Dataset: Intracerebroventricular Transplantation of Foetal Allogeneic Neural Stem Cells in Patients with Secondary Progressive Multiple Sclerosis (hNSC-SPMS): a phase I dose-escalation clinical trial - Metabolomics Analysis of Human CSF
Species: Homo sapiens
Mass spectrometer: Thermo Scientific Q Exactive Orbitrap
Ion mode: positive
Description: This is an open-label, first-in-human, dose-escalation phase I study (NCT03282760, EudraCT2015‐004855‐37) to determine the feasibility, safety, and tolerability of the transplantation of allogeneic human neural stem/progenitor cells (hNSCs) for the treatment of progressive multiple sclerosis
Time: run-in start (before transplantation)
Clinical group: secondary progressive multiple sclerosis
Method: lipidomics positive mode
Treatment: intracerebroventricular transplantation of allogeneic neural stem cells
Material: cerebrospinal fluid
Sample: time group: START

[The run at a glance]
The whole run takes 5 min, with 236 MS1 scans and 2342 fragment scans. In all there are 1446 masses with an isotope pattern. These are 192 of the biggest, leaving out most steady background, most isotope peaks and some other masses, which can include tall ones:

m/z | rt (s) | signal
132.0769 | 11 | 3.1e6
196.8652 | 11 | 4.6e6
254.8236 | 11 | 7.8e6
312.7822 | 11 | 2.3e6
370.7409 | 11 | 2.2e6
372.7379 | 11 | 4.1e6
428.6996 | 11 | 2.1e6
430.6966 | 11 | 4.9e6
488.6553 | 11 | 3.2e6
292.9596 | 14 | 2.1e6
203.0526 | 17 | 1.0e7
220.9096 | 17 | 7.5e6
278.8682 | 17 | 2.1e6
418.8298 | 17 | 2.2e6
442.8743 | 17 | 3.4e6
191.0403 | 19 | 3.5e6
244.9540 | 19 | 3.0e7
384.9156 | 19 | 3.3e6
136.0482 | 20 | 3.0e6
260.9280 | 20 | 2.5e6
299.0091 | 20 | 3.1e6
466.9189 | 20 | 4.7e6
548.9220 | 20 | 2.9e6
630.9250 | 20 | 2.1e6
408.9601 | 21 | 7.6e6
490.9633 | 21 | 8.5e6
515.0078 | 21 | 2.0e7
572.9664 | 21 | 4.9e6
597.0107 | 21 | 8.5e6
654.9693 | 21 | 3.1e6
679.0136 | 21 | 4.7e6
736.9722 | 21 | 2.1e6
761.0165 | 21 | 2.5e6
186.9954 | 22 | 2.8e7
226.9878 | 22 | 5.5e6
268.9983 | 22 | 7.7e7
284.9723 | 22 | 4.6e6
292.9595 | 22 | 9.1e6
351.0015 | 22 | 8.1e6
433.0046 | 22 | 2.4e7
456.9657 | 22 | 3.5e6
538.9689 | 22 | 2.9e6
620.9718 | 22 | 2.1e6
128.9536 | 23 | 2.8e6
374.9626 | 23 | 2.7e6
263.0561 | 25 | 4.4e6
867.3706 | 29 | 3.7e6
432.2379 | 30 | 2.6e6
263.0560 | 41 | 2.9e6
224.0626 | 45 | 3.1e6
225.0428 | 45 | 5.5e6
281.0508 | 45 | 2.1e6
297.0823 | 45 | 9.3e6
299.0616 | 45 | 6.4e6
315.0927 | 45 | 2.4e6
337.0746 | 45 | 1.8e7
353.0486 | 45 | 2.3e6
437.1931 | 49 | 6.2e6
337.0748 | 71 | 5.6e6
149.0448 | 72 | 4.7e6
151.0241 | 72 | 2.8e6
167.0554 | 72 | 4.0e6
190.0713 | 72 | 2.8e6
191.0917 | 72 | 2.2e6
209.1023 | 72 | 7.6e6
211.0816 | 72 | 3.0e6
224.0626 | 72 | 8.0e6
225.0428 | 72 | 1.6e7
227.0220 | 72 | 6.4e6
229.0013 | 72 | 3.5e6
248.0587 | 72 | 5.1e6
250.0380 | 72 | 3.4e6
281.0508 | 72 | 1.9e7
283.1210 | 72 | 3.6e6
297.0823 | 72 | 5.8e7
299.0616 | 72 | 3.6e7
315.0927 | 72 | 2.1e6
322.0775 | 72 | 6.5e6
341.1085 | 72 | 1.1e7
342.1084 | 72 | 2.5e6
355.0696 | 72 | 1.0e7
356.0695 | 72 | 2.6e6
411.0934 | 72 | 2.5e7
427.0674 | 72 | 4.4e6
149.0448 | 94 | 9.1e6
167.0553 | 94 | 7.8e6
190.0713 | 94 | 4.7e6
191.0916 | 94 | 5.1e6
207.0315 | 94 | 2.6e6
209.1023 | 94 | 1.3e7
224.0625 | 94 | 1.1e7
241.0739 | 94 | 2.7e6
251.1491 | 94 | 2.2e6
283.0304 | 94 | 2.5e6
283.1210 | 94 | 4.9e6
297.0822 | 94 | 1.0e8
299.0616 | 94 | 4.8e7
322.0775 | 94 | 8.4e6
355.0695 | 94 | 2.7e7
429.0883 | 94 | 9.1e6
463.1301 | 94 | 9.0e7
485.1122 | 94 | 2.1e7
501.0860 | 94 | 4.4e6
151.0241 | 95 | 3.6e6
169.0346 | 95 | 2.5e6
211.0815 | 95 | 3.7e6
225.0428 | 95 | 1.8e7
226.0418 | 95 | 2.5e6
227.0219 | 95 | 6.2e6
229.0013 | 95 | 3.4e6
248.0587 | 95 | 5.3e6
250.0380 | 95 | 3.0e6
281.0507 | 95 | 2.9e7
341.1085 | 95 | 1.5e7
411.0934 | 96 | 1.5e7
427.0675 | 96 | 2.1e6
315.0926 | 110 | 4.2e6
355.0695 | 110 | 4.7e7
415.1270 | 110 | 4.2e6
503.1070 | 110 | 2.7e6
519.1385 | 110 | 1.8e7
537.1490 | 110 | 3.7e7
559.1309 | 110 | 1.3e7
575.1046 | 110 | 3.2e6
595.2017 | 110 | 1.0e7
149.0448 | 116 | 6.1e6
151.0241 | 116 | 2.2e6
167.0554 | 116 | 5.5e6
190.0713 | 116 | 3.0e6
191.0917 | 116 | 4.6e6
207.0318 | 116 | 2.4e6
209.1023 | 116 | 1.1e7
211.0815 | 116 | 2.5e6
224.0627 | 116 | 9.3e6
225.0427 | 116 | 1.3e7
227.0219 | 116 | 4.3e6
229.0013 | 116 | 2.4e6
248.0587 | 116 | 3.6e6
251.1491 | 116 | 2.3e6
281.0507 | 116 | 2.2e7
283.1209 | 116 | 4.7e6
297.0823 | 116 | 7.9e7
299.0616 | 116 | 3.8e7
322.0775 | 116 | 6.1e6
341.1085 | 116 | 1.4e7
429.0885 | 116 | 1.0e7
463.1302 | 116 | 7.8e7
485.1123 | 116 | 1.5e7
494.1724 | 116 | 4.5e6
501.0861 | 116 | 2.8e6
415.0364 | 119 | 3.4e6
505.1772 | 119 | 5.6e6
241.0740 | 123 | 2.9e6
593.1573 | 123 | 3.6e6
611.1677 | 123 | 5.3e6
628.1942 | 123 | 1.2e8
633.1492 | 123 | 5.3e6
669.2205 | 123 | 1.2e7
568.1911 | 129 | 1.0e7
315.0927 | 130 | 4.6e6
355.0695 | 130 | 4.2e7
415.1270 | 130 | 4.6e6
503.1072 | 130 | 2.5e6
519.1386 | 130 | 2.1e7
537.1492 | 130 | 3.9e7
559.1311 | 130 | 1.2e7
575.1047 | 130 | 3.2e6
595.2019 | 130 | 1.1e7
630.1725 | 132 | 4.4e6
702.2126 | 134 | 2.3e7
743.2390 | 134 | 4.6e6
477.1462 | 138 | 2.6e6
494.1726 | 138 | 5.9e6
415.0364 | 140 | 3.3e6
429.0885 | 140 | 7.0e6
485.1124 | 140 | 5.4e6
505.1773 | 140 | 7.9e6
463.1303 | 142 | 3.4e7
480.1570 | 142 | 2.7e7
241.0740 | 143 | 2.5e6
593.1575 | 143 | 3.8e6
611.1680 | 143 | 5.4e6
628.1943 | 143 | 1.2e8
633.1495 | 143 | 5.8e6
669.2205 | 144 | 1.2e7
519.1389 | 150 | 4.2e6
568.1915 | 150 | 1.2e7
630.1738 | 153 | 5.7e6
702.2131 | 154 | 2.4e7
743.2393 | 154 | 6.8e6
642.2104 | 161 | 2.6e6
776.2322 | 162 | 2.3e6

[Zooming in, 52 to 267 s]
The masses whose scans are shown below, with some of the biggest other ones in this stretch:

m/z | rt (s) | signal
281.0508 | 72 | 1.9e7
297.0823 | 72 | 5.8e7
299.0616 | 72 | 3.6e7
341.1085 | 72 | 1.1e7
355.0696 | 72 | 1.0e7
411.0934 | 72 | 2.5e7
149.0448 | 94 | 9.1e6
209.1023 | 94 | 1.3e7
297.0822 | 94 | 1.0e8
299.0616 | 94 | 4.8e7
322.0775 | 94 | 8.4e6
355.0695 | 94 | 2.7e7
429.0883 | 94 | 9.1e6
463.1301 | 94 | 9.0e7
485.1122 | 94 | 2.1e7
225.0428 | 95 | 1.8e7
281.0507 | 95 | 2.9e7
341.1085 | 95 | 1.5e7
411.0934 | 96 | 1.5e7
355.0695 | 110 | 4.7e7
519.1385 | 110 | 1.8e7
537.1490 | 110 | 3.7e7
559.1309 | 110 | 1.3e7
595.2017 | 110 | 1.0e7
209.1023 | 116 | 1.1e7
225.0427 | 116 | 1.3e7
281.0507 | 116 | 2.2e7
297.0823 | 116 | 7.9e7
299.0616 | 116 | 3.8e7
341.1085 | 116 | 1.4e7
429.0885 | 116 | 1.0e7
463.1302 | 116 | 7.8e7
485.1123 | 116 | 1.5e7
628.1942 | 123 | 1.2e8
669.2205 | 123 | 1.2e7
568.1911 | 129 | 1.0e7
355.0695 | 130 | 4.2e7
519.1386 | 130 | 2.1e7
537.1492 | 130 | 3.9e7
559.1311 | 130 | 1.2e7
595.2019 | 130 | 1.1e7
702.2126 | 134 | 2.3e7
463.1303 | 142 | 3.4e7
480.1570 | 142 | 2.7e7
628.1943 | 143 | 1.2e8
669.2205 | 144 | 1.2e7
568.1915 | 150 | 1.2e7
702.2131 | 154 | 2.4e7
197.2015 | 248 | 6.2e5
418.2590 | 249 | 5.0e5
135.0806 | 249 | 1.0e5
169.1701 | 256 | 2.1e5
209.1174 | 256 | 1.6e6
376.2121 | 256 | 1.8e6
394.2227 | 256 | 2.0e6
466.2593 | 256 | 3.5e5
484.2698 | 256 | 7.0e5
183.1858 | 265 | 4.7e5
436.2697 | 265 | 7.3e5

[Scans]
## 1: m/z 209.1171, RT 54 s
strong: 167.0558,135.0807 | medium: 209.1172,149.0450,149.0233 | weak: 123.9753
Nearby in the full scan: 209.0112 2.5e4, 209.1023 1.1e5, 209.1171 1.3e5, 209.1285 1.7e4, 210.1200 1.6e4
The ion is C12H17O3+. Possibly formed in the source. Much of the strong signal is not assigned to this ion. The spectrum may be mixed.

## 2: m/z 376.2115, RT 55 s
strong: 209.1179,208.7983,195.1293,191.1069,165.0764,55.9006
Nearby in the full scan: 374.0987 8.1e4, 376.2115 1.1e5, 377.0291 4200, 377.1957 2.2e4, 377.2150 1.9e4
[M+NH4]+ of C21H26O5, probably Bisphenol A (2,3-dihydroxypropyl) glycidyl ether, CC(C)(c1ccc(OCC(O)CO)cc1)c1ccc(OCC2CO2)cc1.
Structure candidates for C21H26O5 [M+NH4]+, most likely first: Bisphenol A (2,3-dihydroxypropyl) glycidyl ether, CC(C)(c1ccc(OCC(O)CO)cc1)c1ccc(OCC2CO2)cc1, p=76%; other, p=24%
Peaks: 209.1179: C12H17O3+ (piece *C(C)(C)c1ccc(OCC(O)CO)cc1); 191.1069: C12H15O2+ (piece *C(C)(C)c1ccc(OCC2CO2)cc1); 165.0764: C6H13O5+

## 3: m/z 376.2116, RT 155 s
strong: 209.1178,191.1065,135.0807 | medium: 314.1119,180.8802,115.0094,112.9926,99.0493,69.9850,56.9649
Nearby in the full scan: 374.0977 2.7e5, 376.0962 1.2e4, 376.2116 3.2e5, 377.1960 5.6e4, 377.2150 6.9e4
[M+NH4]+ of C21H26O5, probably Bisphenol A (2,3-dihydroxypropyl) glycidyl ether, CC(C)(c1ccc(OCC(O)CO)cc1)c1ccc(OCC2CO2)cc1. This scan alone may not settle the call.
Structure candidates for C21H26O5 [M+NH4]+, most likely first: Bisphenol A (2,3-dihydroxypropyl) glycidyl ether, CC(C)(c1ccc(OCC(O)CO)cc1)c1ccc(OCC2CO2)cc1, p=77%; COC(O)COc1ccc(C(C)(C)c2ccc(OCC3CO3)cc2)cc1, p=9%; other, p=14%
Peaks: 209.1178: C12H17O3+ (piece *C(C)(C)c1ccc(OCC(O)CO)cc1); 191.1065: C12H15O2+ (piece *C(C)(C)c1ccc(OCC2CO2)cc1); 135.0807: C9H11O+

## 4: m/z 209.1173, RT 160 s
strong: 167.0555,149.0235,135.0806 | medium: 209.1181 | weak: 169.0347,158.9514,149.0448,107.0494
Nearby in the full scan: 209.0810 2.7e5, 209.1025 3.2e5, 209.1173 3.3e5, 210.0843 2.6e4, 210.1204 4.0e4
This mass peaks at the same time as that of scan 2, which has this ion among its fragments, so it may be a piece formed before the scan. Without that clue: Best ion formula, uncertain: C12H17O3+. Possibly formed in the source. Much of the strong signal is not assigned to this ion. The spectrum may be mixed.

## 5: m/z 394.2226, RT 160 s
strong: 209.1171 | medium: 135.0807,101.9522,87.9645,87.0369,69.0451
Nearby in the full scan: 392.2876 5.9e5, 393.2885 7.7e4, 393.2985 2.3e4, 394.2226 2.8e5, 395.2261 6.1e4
[M+NH4]+ of C21H28O6, probably Bisphenol A bis(2,3-dihydroxypropyl) ether, CC(C)(c1ccc(OCC(O)CO)cc1)c1ccc(OCC(O)CO)cc1. Class: Benzene and substituted derivatives.
Structure candidates for C21H28O6 [M+NH4]+, most likely first: Bisphenol A bis(2,3-dihydroxypropyl) ether, CC(C)(c1ccc(OCC(O)CO)cc1)c1ccc(OCC(O)CO)cc1, p=85%; other, p=15%
Peaks: 209.1171: C12H17O3+ (piece *C(C)(C)c1ccc(OCC(O)CO)cc1); 135.0807: C9H11O+

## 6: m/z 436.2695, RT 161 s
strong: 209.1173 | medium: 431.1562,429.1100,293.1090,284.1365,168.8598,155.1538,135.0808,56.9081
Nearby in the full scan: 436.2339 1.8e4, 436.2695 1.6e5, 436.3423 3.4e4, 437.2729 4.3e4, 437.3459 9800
Best ion formula, uncertain: C24H38NO6+.
Peaks: 209.1173: C12H17O3+; 135.0808: C9H11O+

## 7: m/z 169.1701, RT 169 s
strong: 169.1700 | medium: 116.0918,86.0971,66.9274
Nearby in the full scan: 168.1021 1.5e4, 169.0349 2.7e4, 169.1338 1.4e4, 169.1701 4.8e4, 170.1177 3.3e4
C10H21N2+; most likely C10H20N2 as [M+H]+. No structure assigned. The spectrum may be mixed.
Structure candidates for C10H20N2 [M+H]+, most likely first: 4-Piperidinopiperidine, C1CCN(C2CCNCC2)CC1, p=41%; other, p=59%
Peaks: 169.1700: C10H21N2+ (precursor); 86.0971: C5H12N+

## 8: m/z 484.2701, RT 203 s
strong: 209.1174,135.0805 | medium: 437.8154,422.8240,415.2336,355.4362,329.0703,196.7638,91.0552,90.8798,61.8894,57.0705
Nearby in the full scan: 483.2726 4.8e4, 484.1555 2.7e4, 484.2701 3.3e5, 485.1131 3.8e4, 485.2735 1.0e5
Best ion formula, uncertain: C28H38NO6+. This ion alone may not settle the call.
Peaks: 209.1174: C12H17O3+; 135.0805: C9H11O+; 91.0552: C7H7+; 57.0705: C4H9+

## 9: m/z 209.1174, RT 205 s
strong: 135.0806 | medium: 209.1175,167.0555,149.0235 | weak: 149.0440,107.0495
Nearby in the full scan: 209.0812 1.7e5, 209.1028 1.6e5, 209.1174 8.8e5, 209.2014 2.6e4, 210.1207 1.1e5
This mass peaks at the same time as that of scan 2, which has this ion among its fragments, so it may be a piece formed before the scan. Going by this scan only: The ion is C12H17O3+. Possibly formed in the source.
Peaks: 209.1175: C12H17O3+ (precursor); 135.0806: C9H11O+; 107.0495: C7H7O+

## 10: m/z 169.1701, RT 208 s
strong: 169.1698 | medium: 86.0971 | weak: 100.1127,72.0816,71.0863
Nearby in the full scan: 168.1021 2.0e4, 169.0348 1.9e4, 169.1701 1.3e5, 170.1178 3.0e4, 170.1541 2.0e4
The ion is C10H21N2+.
Peaks: 169.1698: C10H21N2+ (precursor); 100.1127: C6H14N+; 86.0971: C5H12N+; 72.0816: C4H10N+; 71.0863: C5H11+

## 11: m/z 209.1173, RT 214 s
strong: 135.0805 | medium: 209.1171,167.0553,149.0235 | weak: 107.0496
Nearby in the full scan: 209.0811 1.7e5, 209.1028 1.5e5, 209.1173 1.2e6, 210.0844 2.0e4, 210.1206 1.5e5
This mass peaks at the same time as that of scan 2, whose fragments include this mass, so it may be a piece formed before the scan. Without that clue: The ion is C12H17O3+. Possibly formed in the source.
Peaks: 209.1171: C12H17O3+ (precursor); 135.0805: C9H11O+; 107.0496: C7H7O+

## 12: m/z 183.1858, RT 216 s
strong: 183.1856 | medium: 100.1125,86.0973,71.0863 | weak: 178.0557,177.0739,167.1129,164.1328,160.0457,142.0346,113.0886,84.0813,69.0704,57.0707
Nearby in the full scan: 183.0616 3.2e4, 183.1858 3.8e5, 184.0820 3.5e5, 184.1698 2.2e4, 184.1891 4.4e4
The ion is C11H23N2+.
Peaks: 183.1856: C11H23N2+ (precursor); 100.1125: C6H14N+; 86.0973: C5H12N+; 84.0813: C5H10N+; 71.0863: C5H11+; 69.0704: C5H9+; 57.0707: C4H9+

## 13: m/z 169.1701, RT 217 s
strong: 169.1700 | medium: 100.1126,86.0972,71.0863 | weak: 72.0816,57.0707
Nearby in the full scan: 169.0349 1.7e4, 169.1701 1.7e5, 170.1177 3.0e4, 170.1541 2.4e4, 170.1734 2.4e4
The ion is C10H21N2+.
Peaks: 169.1700: C10H21N2+ (precursor); 100.1126: C6H14N+; 86.0972: C5H12N+; 72.0816: C4H10N+; 71.0863: C5H11+; 57.0707: C4H9+

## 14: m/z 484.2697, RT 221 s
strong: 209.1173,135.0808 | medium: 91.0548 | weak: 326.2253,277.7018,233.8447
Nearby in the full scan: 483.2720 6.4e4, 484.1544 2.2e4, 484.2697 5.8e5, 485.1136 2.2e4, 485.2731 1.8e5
C28H38NO6+; most likely C28H34O6 as [M+NH4]+. No structure assigned.
Structure candidates for C28H34O6 [M+NH4]+, most likely first: CC(C)(c1ccc(OCC(O)CO)cc1)c1ccc(OCC(O)COCc2ccccc2)cc1 (in silico), p=22%; other, p=78%
Peaks: 209.1173: C12H17O3+; 135.0808: C9H11O+; 91.0548: C7H7+

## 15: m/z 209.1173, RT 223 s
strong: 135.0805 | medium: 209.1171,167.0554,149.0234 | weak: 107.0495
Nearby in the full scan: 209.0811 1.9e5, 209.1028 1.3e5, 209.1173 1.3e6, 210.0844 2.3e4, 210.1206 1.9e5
This mass peaks at the same time as that of scan 2, whose fragments include this mass, so it may be a piece formed before the scan. From this scan alone: The ion is C12H17O3+. Possibly formed in the source.
Peaks: 209.1171: C12H17O3+ (precursor); 135.0805: C9H11O+; 107.0495: C7H7O+

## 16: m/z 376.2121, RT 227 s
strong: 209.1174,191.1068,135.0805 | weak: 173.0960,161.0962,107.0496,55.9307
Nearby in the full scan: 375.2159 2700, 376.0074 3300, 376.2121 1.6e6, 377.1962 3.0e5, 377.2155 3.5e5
Neutral formula C21H26O5 ([M+NH4]+); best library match Bisphenol A (2,3-dihydroxypropyl) glycidyl ether, SMILES c1cc(OCC(O)CO)ccc1C(C)(C)c1ccc(OCC2CO2)cc1.
Peaks: 209.1174: C12H17O3+ (piece *C(C)(C)c1ccc(OCC(O)CO)cc1); 191.1068: C12H15O2+ (piece *C(C)(C)c1ccc(OCC2CO2)cc1); 173.0960: C12H13O+; 161.0962: C11H13O+; 135.0805: C9H11O+

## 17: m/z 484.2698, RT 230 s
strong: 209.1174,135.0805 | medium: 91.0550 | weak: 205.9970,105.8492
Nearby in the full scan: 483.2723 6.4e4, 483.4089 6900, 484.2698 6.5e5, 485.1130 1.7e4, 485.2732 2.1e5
C28H38NO6+; most likely C28H34O6 as [M+NH4]+. No structure assigned. Class: Benzene and substituted derivatives.
Structure candidates for C28H34O6 [M+NH4]+, most likely first: CC(C)(c1ccc(OCC(O)CO)cc1)c1ccc(OCC(O)COCc2ccccc2)cc1 (in silico), p=22%; other, p=78%
Peaks: 209.1174: C12H17O3+; 135.0805: C9H11O+; 91.0550: C7H7+

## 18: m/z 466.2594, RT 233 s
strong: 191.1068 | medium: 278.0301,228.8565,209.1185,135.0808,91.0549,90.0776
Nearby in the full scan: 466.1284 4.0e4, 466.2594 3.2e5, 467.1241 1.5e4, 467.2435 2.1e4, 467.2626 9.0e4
C28H36NO5+; most likely C28H32O5 as [M+NH4]+. No structure assigned. Class: Benzene and substituted derivatives.
Structure candidates for C28H32O5 [M+NH4]+, most likely first: CC(C)(c1ccc(OCC(O)COCc2ccccc2)cc1)c1ccc(OCC2CO2)cc1 (in silico), p=19%; other, p=81%
Peaks: 209.1185: C12H17O3+; 191.1068: C12H15O2+; 135.0808: C9H11O+; 91.0549: C7H7+

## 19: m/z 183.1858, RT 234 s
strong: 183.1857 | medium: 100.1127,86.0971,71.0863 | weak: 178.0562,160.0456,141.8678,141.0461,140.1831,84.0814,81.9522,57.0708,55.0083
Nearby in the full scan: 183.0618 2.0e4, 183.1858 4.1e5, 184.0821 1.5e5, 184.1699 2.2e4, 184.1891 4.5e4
The ion is C11H23N2+.
Peaks: 183.1857: C11H23N2+ (precursor); 100.1127: C6H14N+; 86.0971: C5H12N+; 84.0814: C5H10N+; 71.0863: C5H11+; 57.0708: C4H9+

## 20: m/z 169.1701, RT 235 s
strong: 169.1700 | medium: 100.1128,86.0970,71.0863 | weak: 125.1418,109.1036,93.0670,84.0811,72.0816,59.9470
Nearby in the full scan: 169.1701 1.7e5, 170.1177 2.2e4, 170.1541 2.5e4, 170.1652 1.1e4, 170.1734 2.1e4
The ion is C10H21N2+.
Peaks: 169.1700: C10H21N2+ (precursor); 100.1128: C6H14N+; 86.0970: C5H12N+; 84.0811: C5H10N+; 72.0816: C4H10N+; 71.0863: C5H11+

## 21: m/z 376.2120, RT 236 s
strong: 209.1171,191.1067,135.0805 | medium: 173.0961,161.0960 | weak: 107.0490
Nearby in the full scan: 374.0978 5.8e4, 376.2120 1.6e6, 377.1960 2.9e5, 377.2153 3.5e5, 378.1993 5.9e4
Level 2: Bisphenol A (2,3-dihydroxypropyl) glycidyl ether | C21H26O5 | [M+NH4]+ | c1(C(C)(C)c2ccc(OCC3CO3)cc2)ccc(OCC(O)CO)cc1.
Peaks: 209.1171: C12H17O3+ (piece *C(C)(C)c1ccc(OCC(O)CO)cc1); 191.1067: C12H15O2+ (piece *C(C)(C)c1ccc(OCC2CO2)cc1); 173.0961: C12H13O+; 161.0960: C11H13O+; 135.0805: C9H11O+

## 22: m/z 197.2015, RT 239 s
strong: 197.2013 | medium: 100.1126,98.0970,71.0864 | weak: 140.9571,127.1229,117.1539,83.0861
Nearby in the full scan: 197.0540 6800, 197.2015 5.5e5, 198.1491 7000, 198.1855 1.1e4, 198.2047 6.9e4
The ion is C12H25N2+.
Peaks: 197.2013: C12H25N2+ (precursor); 127.1229: C7H15N2+; 100.1126: C6H14N+; 98.0970: C6H12N+; 83.0861: C6H11+; 71.0864: C5H11+

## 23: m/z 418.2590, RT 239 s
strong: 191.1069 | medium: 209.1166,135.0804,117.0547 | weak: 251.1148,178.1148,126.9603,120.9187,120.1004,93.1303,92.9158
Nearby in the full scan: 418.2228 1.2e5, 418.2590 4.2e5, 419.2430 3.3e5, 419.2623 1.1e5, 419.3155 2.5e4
The ion is C24H36NO5+. This ion alone may not settle the call.
Peaks: 191.1069: C12H15O2+; 135.0804: C9H11O+; 117.0547: C5H9O3+

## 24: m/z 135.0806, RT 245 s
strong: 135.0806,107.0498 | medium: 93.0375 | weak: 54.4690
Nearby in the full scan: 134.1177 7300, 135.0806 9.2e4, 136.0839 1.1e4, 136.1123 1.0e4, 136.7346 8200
The ion is C9H11O+.
Structure candidates for C9H10O [M+H]+, most likely first: Chavicol, C=CCc1ccc(O)cc1, p=4%; 3-methyl-2-oxabicyclo[3.3.1]nona-1(8),5(9),6-triene, CC1Cc2cccc(c2)O1, p=4%; 2-allylphenol, C=CCc1ccccc1O, p=4%; other, p=88%
Peaks: 135.0806: C9H11O+ (precursor); 107.0498: C7H7O+

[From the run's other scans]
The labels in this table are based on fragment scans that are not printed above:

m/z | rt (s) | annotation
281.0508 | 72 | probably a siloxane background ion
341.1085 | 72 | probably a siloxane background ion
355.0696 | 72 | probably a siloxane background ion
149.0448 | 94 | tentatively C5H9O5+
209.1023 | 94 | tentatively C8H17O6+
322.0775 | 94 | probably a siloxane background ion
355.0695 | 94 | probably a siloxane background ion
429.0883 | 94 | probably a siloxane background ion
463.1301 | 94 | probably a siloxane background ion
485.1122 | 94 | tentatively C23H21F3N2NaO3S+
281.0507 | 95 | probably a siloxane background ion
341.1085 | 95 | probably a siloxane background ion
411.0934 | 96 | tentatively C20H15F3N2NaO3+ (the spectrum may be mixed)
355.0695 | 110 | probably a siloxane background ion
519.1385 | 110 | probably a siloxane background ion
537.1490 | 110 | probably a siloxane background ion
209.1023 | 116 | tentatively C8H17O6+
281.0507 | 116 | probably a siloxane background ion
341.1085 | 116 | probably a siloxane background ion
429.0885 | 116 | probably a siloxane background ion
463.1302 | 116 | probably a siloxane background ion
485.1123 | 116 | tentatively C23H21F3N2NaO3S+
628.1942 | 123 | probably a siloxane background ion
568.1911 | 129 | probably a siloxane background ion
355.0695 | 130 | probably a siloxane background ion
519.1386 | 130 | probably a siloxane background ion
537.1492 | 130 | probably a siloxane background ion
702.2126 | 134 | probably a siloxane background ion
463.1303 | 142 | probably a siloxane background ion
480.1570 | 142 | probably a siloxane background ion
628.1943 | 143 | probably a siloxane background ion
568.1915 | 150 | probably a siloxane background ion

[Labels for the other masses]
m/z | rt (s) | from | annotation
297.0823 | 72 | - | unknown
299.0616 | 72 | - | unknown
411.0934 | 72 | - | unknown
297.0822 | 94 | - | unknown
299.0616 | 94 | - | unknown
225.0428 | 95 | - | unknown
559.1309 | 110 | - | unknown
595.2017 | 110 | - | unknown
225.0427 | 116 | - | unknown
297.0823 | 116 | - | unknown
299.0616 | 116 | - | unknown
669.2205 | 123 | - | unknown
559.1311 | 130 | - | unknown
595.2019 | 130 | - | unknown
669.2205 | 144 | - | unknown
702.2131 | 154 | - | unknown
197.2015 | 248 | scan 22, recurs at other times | C12H25N2+ (perhaps background, or a peak's tail)
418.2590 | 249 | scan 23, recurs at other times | probably C24H36NO5+ (perhaps background, or a peak's tail)
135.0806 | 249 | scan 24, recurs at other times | C9H11O+ (perhaps background, or a peak's tail)
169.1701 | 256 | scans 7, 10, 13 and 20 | probably C10H20N2 [M+H]+ (the spectrum may be mixed)
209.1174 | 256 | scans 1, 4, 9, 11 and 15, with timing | C12H17O3+, probably an in-source fragment of the molecule that gives 394.2227 (likely Bisphenol A bis(2,3-dihydroxypropyl) ether), usually a lab contaminant
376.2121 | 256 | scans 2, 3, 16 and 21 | likely Bisphenol A (2,3-dihydroxypropyl) glycidyl ether, C21H26O5 [M+NH4]+, usually a lab contaminant
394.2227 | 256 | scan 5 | likely Bisphenol A bis(2,3-dihydroxypropyl) ether, C21H28O6 [M+NH4]+, usually a lab contaminant
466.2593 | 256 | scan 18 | probably C28H32O5 [M+NH4]+
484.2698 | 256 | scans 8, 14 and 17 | probably C28H34O6 [M+NH4]+
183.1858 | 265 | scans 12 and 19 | C11H23N2+
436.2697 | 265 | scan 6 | tentatively C24H38NO6+

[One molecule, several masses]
- At 256 s, 2 masses probably come from one molecule, likely Bisphenol A bis(2,3-dihydroxypropyl) ether (C21H28O6), usually a lab contaminant: 394.2227 [M+NH4]+ and 209.1174 fragment.